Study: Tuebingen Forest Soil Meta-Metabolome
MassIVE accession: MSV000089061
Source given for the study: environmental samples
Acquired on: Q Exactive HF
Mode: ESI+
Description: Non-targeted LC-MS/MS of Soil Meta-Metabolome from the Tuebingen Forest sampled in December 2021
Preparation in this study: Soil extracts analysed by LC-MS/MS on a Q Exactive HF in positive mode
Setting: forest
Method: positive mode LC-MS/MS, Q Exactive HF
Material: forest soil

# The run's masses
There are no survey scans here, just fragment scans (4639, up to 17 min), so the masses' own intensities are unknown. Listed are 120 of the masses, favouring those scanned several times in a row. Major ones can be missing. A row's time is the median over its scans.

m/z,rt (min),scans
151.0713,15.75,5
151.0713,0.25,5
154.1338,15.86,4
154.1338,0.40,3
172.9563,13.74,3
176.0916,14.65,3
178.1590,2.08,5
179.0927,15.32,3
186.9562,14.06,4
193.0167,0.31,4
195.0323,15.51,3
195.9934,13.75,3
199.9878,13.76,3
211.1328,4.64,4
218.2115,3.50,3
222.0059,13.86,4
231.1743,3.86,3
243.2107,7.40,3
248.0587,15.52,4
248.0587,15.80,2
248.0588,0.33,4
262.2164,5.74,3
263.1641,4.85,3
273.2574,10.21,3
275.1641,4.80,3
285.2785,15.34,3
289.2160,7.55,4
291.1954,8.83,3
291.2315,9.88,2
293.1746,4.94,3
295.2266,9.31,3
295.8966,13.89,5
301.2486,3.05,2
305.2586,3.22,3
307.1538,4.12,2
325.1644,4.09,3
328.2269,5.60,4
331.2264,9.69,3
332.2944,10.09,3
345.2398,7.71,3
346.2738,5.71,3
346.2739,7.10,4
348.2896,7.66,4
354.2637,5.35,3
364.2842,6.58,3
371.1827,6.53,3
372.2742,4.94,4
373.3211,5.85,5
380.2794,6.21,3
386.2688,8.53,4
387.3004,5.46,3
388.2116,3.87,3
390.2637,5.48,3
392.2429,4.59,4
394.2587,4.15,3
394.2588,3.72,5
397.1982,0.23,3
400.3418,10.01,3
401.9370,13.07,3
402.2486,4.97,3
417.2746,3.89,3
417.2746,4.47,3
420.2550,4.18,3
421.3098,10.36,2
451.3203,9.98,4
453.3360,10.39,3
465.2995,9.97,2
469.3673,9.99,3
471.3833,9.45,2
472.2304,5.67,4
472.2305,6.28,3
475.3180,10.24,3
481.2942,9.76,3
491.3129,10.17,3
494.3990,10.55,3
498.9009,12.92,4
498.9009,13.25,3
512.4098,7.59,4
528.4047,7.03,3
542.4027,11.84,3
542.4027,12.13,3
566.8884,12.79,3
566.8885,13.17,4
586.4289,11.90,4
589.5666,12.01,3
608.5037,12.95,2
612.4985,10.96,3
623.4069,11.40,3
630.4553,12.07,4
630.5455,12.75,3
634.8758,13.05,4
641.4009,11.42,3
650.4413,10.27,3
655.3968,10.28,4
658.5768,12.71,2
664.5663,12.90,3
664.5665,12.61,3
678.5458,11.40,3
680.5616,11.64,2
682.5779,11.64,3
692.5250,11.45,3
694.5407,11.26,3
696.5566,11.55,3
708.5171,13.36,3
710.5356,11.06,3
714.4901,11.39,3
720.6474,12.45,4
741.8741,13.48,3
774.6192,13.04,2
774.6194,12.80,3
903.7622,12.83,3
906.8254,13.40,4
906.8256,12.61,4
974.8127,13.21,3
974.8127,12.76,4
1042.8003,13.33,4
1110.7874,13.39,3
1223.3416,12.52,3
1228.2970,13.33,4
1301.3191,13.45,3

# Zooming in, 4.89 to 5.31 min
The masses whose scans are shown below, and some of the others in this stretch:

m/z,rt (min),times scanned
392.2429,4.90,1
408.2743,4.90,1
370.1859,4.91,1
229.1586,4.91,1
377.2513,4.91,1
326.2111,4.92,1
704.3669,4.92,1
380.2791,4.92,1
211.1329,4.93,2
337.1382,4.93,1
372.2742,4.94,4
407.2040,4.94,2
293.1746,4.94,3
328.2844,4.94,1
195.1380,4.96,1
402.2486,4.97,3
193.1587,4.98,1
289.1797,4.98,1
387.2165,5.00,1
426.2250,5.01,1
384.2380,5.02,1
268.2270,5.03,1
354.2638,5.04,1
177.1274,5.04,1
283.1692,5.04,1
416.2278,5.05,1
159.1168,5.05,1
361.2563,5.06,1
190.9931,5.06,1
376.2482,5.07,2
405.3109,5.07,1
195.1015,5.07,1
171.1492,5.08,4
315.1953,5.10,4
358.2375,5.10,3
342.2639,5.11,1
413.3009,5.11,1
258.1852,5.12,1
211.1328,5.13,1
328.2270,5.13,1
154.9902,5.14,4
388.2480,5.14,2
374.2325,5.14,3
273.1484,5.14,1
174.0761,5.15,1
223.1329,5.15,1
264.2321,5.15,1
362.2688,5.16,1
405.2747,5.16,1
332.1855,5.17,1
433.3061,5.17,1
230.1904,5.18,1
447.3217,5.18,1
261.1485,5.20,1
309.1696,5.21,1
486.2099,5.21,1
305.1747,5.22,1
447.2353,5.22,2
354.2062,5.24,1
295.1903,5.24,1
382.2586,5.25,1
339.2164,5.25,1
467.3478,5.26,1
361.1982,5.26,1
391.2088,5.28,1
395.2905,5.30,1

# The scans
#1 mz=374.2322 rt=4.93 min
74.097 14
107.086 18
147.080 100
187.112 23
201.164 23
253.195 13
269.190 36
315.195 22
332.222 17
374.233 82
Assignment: C22H32NO4+; most likely C22H31NO4 as [M+H]+. No structure assigned. Estimated probability 0.81.
Peak assignments:
74.097 = C4H12N+
107.086 = C8H11+
147.080 = C10H11O+
187.112 = C13H15O+ (C9H17NO3 lost)
201.164 = C15H21+ (C7H11NO4 lost)
253.195 = C19H25+ (C3H7NO4 lost)
269.190 = C19H25O+ (C3H7NO3 lost)
315.195 = C20H27O3+ (C2H5NO lost)
332.222 = C20H30NO3+ (C2H2O lost)
374.233 = precursor

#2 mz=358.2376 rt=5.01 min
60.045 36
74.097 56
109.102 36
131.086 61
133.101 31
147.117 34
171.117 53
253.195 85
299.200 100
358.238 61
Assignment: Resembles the [M+CH3CN+H]+ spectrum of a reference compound (C=CC1(C)C=C2C(O)CC3C(C)(C(=O)O)CCCC3(C)C2CC1, m/z 360.2533); the precursor differs by -H2. That gives C20H28O3 ([M+CH3CN+H]+). The link is tentative.
Peak assignments:
109.102 = C8H13+
171.117 = C13H15+ (C9H17NO3 lost)
253.195 = C19H25+ (C3H7NO3 lost)
299.200 = C20H27O2+ (C2H5NO lost)
358.238 = precursor

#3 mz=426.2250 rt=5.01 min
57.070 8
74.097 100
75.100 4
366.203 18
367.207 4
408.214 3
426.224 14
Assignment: The ion is C23H33NNaO5+. Another ion of the same compound would help confirm this. Estimated probability 0.96.
Peak assignments:
57.070 = C4H9+
74.097 = C4H12N+
426.224 = precursor

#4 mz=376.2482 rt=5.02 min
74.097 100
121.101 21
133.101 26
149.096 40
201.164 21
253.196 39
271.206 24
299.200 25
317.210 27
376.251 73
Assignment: The ion is C22H34NO4+. Estimated probability 0.99. Class: Prenol lipids.
Peak assignments:
74.097 = C4H12N+
149.096 = C10H13O+
201.164 = C15H21+ (C7H13NO4 lost)
253.196 = C19H25+ (C3H9NO4 lost)
271.206 = C19H27O+ (C3H7NO3 lost)
376.251 = precursor

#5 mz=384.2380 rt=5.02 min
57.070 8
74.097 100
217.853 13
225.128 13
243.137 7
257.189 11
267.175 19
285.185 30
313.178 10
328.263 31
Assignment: The ion is C20H34NO6+. A better scan would help confirm this. Estimated probability 0.98.
Peak assignments:
57.070 = C4H9+
267.175 = C19H23O+
285.185 = C19H25O2+

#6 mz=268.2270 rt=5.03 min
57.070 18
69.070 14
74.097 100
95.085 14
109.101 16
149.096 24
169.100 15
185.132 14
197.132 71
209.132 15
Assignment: Ion formula probably C16H30NO2+.

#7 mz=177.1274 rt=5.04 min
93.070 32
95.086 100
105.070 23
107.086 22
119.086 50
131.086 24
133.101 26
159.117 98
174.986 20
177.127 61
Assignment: The ion is C12H17O+. Estimated probability 1.00.
Peak assignments:
93.070 = C7H9+ (C5H8O lost)
95.086 = C7H11+ (C5H6O lost)
105.070 = C8H9+ (C4H8O lost)
107.086 = C8H11+ (C4H6O lost)
119.086 = C9H11+ (C3H6O lost)
177.127 = precursor

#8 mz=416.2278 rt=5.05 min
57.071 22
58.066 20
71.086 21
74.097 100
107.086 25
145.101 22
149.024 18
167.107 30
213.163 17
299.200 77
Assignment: Ion formula probably C20H34NO8+. Another ion of the same compound would help confirm this. Estimated probability 0.65.
Peak assignments:
57.071 = C4H9+
58.066 = C3H8N+
71.086 = C5H11+
74.097 = C4H12N+
107.086 = C8H11+
149.024 = C8H5O3+
167.107 = C10H15O2+

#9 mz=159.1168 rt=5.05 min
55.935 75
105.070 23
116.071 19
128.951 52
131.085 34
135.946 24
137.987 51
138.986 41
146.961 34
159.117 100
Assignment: The ion is C12H15+. A better scan would help confirm this. Much of the strong signal is not assigned to this ion.

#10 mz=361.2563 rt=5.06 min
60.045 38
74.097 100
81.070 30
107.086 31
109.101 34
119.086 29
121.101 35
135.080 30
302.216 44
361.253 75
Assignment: Ion formula probably C22H34NO3+. What was isolated is the M+1 isotope of that ion. Estimated probability 0.85.

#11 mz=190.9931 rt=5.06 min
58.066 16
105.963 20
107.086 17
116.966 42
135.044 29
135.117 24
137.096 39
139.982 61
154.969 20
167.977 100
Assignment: Reads as inorganic or metal-containing ion. A better scan would help confirm this. Estimated probability 0.78.

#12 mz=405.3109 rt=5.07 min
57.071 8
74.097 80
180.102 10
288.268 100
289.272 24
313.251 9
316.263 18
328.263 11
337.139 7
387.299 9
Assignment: Ion formula probably C24H41N2O3+. Estimated probability 0.84.
Peak assignments:
57.071 = C4H9+
74.097 = C4H12N+
180.102 = C10H14NO2+
288.268 = C20H34N+ (C4H7NO3 lost)
316.263 = C21H34NO+ (C3H7NO2 lost)
328.263 = C22H34NO+ (C2H7NO2 lost)

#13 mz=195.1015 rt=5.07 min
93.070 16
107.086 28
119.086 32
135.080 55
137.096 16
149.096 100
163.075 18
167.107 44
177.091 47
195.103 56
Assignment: C11H15O3+; most likely C11H14O3 as [M+H]+. No structure assigned. Estimated probability 0.86.
Peak assignments:
93.070 = C7H9+ (C4H6O3 lost)
107.086 = C8H11+ (C3H4O3 lost)
119.086 = C9H11+ (C2H4O3 lost)
135.080 = C9H11O+ (C2H4O2 lost)
137.096 = C9H13O+ (C2H2O2 lost)
149.096 = C10H13O+ (CH2O2 lost)
163.075 = C10H11O2+ (CH4O lost)
167.107 = C10H15O2+ (CO lost)
177.091 = C11H13O2+ (H2O lost)
195.103 = precursor

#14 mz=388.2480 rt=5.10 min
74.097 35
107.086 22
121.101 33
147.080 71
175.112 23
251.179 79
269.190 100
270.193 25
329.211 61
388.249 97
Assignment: Ion formula probably C23H34NO4+. Estimated probability 0.82.
Peak assignments:
74.097 = C4H12N+
107.086 = C8H11+
147.080 = C10H11O+
175.112 = C12H15O+
251.179 = C19H23+ (C4H11NO4 lost)
269.190 = C19H25O+ (C4H9NO3 lost)
329.211 = C21H29O3+ (C2H5NO lost)
388.249 = precursor

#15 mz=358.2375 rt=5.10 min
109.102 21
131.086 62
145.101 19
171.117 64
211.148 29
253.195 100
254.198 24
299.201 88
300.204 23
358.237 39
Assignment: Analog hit: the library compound | C=CC1(C)C=C2C(O)CC3C(C)(C(=O)O)CCCC3(C)C2CC1 | [M+CH3CN+H]+ | delta -2.0157 | -H2. Formula C20H28O3, [M+CH3CN+H]+. Reads as two fewer hydrogens (one more ring or double bond). The scaffold is a hypothesis.
Peak assignments:
109.102 = C8H13+
171.117 = C13H15+ (C9H17NO3 lost)
211.148 = C16H19+ (C6H13NO3 lost)
253.195 = C19H25+ (C3H7NO3 lost)
299.201 = C20H27O2+ (C2H5NO lost)
358.237 = precursor

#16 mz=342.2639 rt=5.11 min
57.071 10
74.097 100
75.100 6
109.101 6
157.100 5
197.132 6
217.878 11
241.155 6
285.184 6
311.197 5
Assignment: Ion formula probably C19H36NO4+. Estimated probability 0.79.
Peak assignments:
57.071 = C4H9+
74.097 = C4H12N+
109.101 = C8H13+

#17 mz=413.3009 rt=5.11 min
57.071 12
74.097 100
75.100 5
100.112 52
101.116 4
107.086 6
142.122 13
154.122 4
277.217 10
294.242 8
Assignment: The ion is C22H41N2O5+. Another ion of the same compound would help confirm this. Estimated probability 0.92.
Peak assignments:
57.071 = C4H9+
74.097 = C4H12N+
100.112 = C6H14N+
107.086 = C8H11+
142.122 = C8H16NO+
154.122 = C9H16NO+
277.217 = C18H29O2+ (C4H12N2O3 lost)
294.242 = C18H32NO2+ (C4H9NO3 lost)

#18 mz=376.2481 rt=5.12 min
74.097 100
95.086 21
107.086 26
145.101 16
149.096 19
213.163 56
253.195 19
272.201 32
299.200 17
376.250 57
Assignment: The ion is C22H34NO4+. Estimated probability 1.00.
Peak assignments:
74.097 = C4H12N+
95.086 = C7H11+
107.086 = C8H11+
149.096 = C10H13O+
213.163 = C16H21+ (C6H13NO4 lost)
253.195 = C19H25+ (C3H9NO4 lost)
272.201 = C18H26NO+ (C4H8O3 lost)
299.200 = C20H27O2+ (C2H7NO2 lost)
376.250 = precursor

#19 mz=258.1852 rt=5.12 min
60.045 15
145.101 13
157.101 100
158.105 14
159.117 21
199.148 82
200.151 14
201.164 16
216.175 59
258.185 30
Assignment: The ion is C17H24NO+. Estimated probability 0.93.
Peak assignments:
60.045 = C2H6NO+ (C15H18 lost)
157.101 = C12H13+ (C5H11NO lost)
199.148 = C15H19+ (C2H5NO lost)
201.164 = C15H21+ (C2H3NO lost)
216.175 = C15H22N+ (C2H2O lost)
258.185 = precursor

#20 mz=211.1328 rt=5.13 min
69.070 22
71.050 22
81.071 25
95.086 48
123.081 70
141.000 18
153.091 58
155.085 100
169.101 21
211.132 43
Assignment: The ion is C12H19O3+. Estimated probability 0.99.
Peak assignments:
69.070 = C5H9+ (C7H10O3 lost)
71.050 = C4H7O+ (C8H12O2 lost)
81.071 = C6H9+ (C6H10O3 lost)
95.086 = C7H11+ (C5H8O3 lost)
123.081 = C8H11O+ (C4H8O2 lost)
153.091 = C9H13O2+ (C3H6O lost)
211.132 = precursor

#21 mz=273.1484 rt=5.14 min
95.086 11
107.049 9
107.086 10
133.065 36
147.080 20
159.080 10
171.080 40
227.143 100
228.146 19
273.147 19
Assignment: The ion is C17H21O3+. Estimated probability 1.00.
Peak assignments:
95.086 = C7H11+ (C10H10O3 lost)
107.049 = C7H7O+ (C10H14O2 lost)
107.086 = C8H11+ (C9H10O3 lost)
133.065 = C9H9O+ (C8H12O2 lost)
147.080 = C10H11O+ (C7H10O2 lost)
159.080 = C11H11O+ (C6H10O2 lost)
171.080 = C12H11O+ (C5H10O2 lost)
227.143 = C16H19O+ (CH2O2 lost)
273.147 = precursor

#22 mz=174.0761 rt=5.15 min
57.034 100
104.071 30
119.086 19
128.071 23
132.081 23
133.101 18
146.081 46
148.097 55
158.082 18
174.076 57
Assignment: The ion is C7H12NO4+. Estimated probability 0.98.
Peak assignments:
57.034 = C3H5O+ (C4H7NO3 lost)
104.071 = C4H10NO2+ (C3H2O2 lost)
128.071 = C6H10NO2+ (CH2O2 lost)
146.081 = C6H12NO3+ (CO lost)
174.076 = precursor

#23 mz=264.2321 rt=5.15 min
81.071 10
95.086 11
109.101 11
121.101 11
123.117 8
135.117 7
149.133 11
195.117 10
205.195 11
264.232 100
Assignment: C17H30NO+; most likely C17H29NO as [M+H]+. No structure assigned. Estimated probability 0.87.
Peak assignments:
81.071 = C6H9+ (C11H21NO lost)
95.086 = C7H11+ (C10H19NO lost)
109.101 = C8H13+ (C9H17NO lost)
149.133 = C11H17+ (C6H13NO lost)
205.195 = C15H25+ (C2H5NO lost)
264.232 = precursor

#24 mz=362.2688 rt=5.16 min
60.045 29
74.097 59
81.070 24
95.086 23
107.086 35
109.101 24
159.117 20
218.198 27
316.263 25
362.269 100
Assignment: The ion is C22H36NO3+. Estimated probability 1.00.
Peak assignments:
60.045 = C2H6NO+
74.097 = C4H12N+
81.070 = C6H9+
95.086 = C7H11+
107.086 = C8H11+
109.101 = C8H13+
362.269 = precursor

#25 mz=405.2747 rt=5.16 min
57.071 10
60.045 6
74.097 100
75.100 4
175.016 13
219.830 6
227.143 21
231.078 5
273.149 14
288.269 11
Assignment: Ion formula probably C23H37N2O4+. Another ion of the same compound would help confirm this. Estimated probability 0.79.
Peak assignments:
57.071 = C4H9+
60.045 = C2H6NO+
74.097 = C4H12N+
227.143 = C16H19O+ (C7H18N2O3 lost)
273.149 = C17H21O3+ (C6H16N2O lost)
288.269 = C20H34N+ (C3H3NO4 lost)

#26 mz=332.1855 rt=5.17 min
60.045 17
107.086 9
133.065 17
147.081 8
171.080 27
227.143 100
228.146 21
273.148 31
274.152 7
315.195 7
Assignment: The ion is C19H26NO4+. Estimated probability 0.99.
Peak assignments:
107.086 = C8H11+
133.065 = C9H9O+ (C10H17NO3 lost)
147.081 = C10H11O+ (C9H15NO3 lost)
171.080 = C12H11O+ (C7H15NO3 lost)
227.143 = C16H19O+ (C3H7NO3 lost)
273.148 = C17H21O3+ (C2H5NO lost)

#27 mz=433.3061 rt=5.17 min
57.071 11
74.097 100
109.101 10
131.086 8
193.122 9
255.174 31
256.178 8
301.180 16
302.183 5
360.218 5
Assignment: C25H41N2O4+; most likely C25H37NO4 as [M+NH4]+. No structure assigned. Estimated probability 0.76.
Peak assignments:
57.071 = C4H9+
74.097 = C4H12N+
109.101 = C8H13+
193.122 = C12H17O2+
255.174 = C18H23O+ (C7H18N2O3 lost)
301.180 = C19H25O3+ (C6H16N2O lost)
360.218 = C21H30NO4+ (C4H11N lost)

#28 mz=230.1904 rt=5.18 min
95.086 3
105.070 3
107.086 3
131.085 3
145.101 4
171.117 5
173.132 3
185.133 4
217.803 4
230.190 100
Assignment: Ion formula probably C16H24N+. Estimated probability 0.64.
Peak assignments:
95.086 = C7H11+ (C9H13N lost)
105.070 = C8H9+ (C8H15N lost)
107.086 = C8H11+ (C8H13N lost)
171.117 = C13H15+ (C3H9N lost)
185.133 = C14H17+ (C2H7N lost)
230.190 = precursor

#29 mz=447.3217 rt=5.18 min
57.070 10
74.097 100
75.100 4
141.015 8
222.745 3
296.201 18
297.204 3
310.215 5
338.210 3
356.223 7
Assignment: Low-mass fragments fit 74.097 C4H12N+. Ranked ion formulas (unconfirmed): C26H43N2O4+, score 0.30. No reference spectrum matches.

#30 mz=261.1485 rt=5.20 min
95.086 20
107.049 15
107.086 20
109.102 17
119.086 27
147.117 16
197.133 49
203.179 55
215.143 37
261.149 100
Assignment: C16H21O3+; most likely C16H20O3 as [M+H]+. No structure assigned. Estimated probability 0.77.
Peak assignments:
95.086 = C7H11+ (C9H10O3 lost)
107.049 = C7H7O+ (C9H14O2 lost)
107.086 = C8H11+ (C8H10O3 lost)
109.102 = C8H13+ (C8H8O3 lost)
119.086 = C9H11+ (C7H10O3 lost)
197.133 = C15H17+ (CH2O2 + H2O lost)
215.143 = C15H19O+ (CH2O2 lost)
261.149 = precursor

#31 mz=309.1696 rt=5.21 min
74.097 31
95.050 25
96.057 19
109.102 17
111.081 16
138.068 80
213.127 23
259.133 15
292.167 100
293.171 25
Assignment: C17H25O5+; most likely C17H24O5 as [M+H]+. No structure assigned. Estimated probability 0.79.
Peak assignments:
95.050 = C6H7O+
109.102 = C8H13+
111.081 = C7H11O+ (C10H14O4 lost)
138.068 = C8H10O2+•
213.127 = C15H17O+
259.133 = C16H19O3+
292.167 = C17H24O4+•

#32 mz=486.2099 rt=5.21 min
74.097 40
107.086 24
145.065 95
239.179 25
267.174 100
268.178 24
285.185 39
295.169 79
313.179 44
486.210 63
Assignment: Low-mass fragments fit 145.065 C10H9O+, 107.086 C8H11+, 74.097 C4H12N+. No confident formula. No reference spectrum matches.

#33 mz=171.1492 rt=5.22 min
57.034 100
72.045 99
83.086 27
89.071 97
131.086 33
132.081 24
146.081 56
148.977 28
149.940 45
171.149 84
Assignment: C9H19N2O+; most likely C9H18N2O as [M+H]+. No structure assigned. Estimated probability 0.81.
Peak assignments:
57.034 = C3H5O+ (C6H14N2 lost)
72.045 = C3H6NO+ (C6H13N lost)
83.086 = C6H11+ (C3H8N2O lost)
89.071 = C3H9N2O+ (C6H10 lost)
171.149 = precursor

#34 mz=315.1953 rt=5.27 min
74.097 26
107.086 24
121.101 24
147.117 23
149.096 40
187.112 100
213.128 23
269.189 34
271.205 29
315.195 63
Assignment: Likely CC(C)c1ccc2c(c1)C(=O)CC1C(C)(C(=O)O)CCCC21C or a close isomer (C20H26O3, [M+H]+). Estimated probability 0.73. Class: Prenol lipids.
Peak assignments:
107.086 = C8H11+
149.096 = C10H13O+ (C10H14O2 lost)
187.112 = C13H15O+ (C7H12O2 lost)
213.128 = C15H17O+ (C5H10O2 lost)
315.195 = precursor
Structure candidates for C20H26O3 [M+H]+, most likely first:
CC(C)c1ccc2c(c1)C(=O)CC1C(C)(C(=O)O)CCCC21C, p=0.12
12-Oxograndiflorenic acid, C=C1CC23CCC4C(C)(C(=O)O)CCCC4(C)C2=CC(=O)C1C3, p=0.04
CC(C)c1ccc2c(c1)C(=O)CC1C(C)(OC=O)CCCC21C, p=0.04
CC(C)c1ccc2c(c1)C(=O)CC1(C)C(C(=O)O)CCCC21C, p=0.03
not listed, p=0.77

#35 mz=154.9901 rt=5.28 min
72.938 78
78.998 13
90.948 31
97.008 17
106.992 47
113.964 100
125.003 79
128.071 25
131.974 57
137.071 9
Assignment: Likely iron adduct ion: FeC4H7N2O+. Estimated probability 0.90.

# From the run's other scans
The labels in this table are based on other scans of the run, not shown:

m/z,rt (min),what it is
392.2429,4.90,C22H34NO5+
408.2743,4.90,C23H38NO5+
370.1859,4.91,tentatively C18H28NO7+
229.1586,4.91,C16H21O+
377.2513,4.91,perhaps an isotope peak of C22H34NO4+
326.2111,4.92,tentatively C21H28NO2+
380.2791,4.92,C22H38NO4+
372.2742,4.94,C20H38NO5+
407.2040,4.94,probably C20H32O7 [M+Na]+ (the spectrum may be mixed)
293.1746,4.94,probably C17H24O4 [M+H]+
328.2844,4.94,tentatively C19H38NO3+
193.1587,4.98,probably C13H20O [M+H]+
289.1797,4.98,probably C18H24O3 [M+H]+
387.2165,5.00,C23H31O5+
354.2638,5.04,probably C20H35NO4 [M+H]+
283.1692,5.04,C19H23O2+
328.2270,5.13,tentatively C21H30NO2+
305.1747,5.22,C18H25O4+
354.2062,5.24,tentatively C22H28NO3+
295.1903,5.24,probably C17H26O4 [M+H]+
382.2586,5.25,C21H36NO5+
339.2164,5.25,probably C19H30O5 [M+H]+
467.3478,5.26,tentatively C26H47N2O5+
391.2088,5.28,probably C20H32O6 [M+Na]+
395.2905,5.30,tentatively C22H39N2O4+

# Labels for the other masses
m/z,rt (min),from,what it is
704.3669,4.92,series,"likely an ethoxylated polymer, one of a series 44.026 Da apart in neutral mass"
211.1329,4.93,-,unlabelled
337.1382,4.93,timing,probably [M+2Na-H]+ of the molecule that gives 293.1746 (C17H24O4)
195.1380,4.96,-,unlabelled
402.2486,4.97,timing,probably [M+NH4]+ of the molecule that gives 407.2040 (C20H32O7)
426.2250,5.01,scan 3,probably C23H33NNaO5+
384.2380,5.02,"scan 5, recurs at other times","probably C20H34NO6+ (perhaps background, or a peak's tail)"
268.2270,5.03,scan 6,tentatively C16H30NO2+
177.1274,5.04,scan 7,C12H17O+
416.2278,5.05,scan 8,tentatively C20H34NO8+
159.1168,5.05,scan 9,probably C12H15+ (the spectrum may be mixed)
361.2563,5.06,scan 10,perhaps an isotope peak of C22H34NO3+
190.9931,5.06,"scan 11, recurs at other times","probably an inorganic or metal-containing ion (perhaps background, or a peak's tail)"
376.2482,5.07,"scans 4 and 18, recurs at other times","C22H34NO4+ (perhaps background, or a peak's tail)"
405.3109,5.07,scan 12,tentatively C24H41N2O3+
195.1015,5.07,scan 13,probably C11H14O3 [M+H]+
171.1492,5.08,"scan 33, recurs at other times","probably C9H18N2O [M+H]+ (perhaps background, or a peak's tail)"
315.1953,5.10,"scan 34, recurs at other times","likely CC(C)c1ccc2c(c1)C(=O)CC1C(C)(C(=O)O)CCCC21C or an isomer, C20H26O3 [M+H]+ (perhaps background, or a peak's tail)"
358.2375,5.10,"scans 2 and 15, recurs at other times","probably C20H28O3 [M+CH3CN+H]+ (perhaps background, or a peak's tail)"
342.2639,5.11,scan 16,tentatively C19H36NO4+
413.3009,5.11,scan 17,probably C22H41N2O5+
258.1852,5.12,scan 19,C17H24NO+
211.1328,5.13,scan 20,C12H19O3+
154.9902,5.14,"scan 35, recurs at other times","probably an iron adduct ion (perhaps background, or a peak's tail)"
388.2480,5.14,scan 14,tentatively C23H34NO4+
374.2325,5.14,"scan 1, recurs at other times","probably C22H31NO4 [M+H]+ (perhaps background, or a peak's tail)"
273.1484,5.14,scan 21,C17H21O3+
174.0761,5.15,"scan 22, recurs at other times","C7H12NO4+ (perhaps background, or a peak's tail)"
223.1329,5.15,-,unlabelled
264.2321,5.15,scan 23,probably C17H29NO [M+H]+
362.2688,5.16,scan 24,C22H36NO3+
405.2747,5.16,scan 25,tentatively C23H37N2O4+
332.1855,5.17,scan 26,C19H26NO4+
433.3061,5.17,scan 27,probably C25H37NO4 [M+NH4]+
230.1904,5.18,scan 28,tentatively C16H24N+
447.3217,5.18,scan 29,unlabelled
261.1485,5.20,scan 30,probably C16H20O3 [M+H]+
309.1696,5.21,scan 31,probably C17H24O5 [M+H]+
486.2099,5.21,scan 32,unlabelled
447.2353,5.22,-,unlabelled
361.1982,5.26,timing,probably [M+Na]+ of the molecule that gives 339.2164 (C19H30O5)

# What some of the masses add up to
- At 4.94 min, 2 masses probably come from one molecule, C20H32O7: 407.2040 [M+Na]+ and 402.2486 [M+NH4]+.
- At 4.94 min, 2 masses probably come from one molecule, C17H24O4: 293.1746 [M+H]+ and 337.1382 [M+2Na-H]+.
- At 5.25 min, 2 masses probably come from one molecule, C19H30O5: 339.2164 [M+H]+ and 361.1982 [M+Na]+.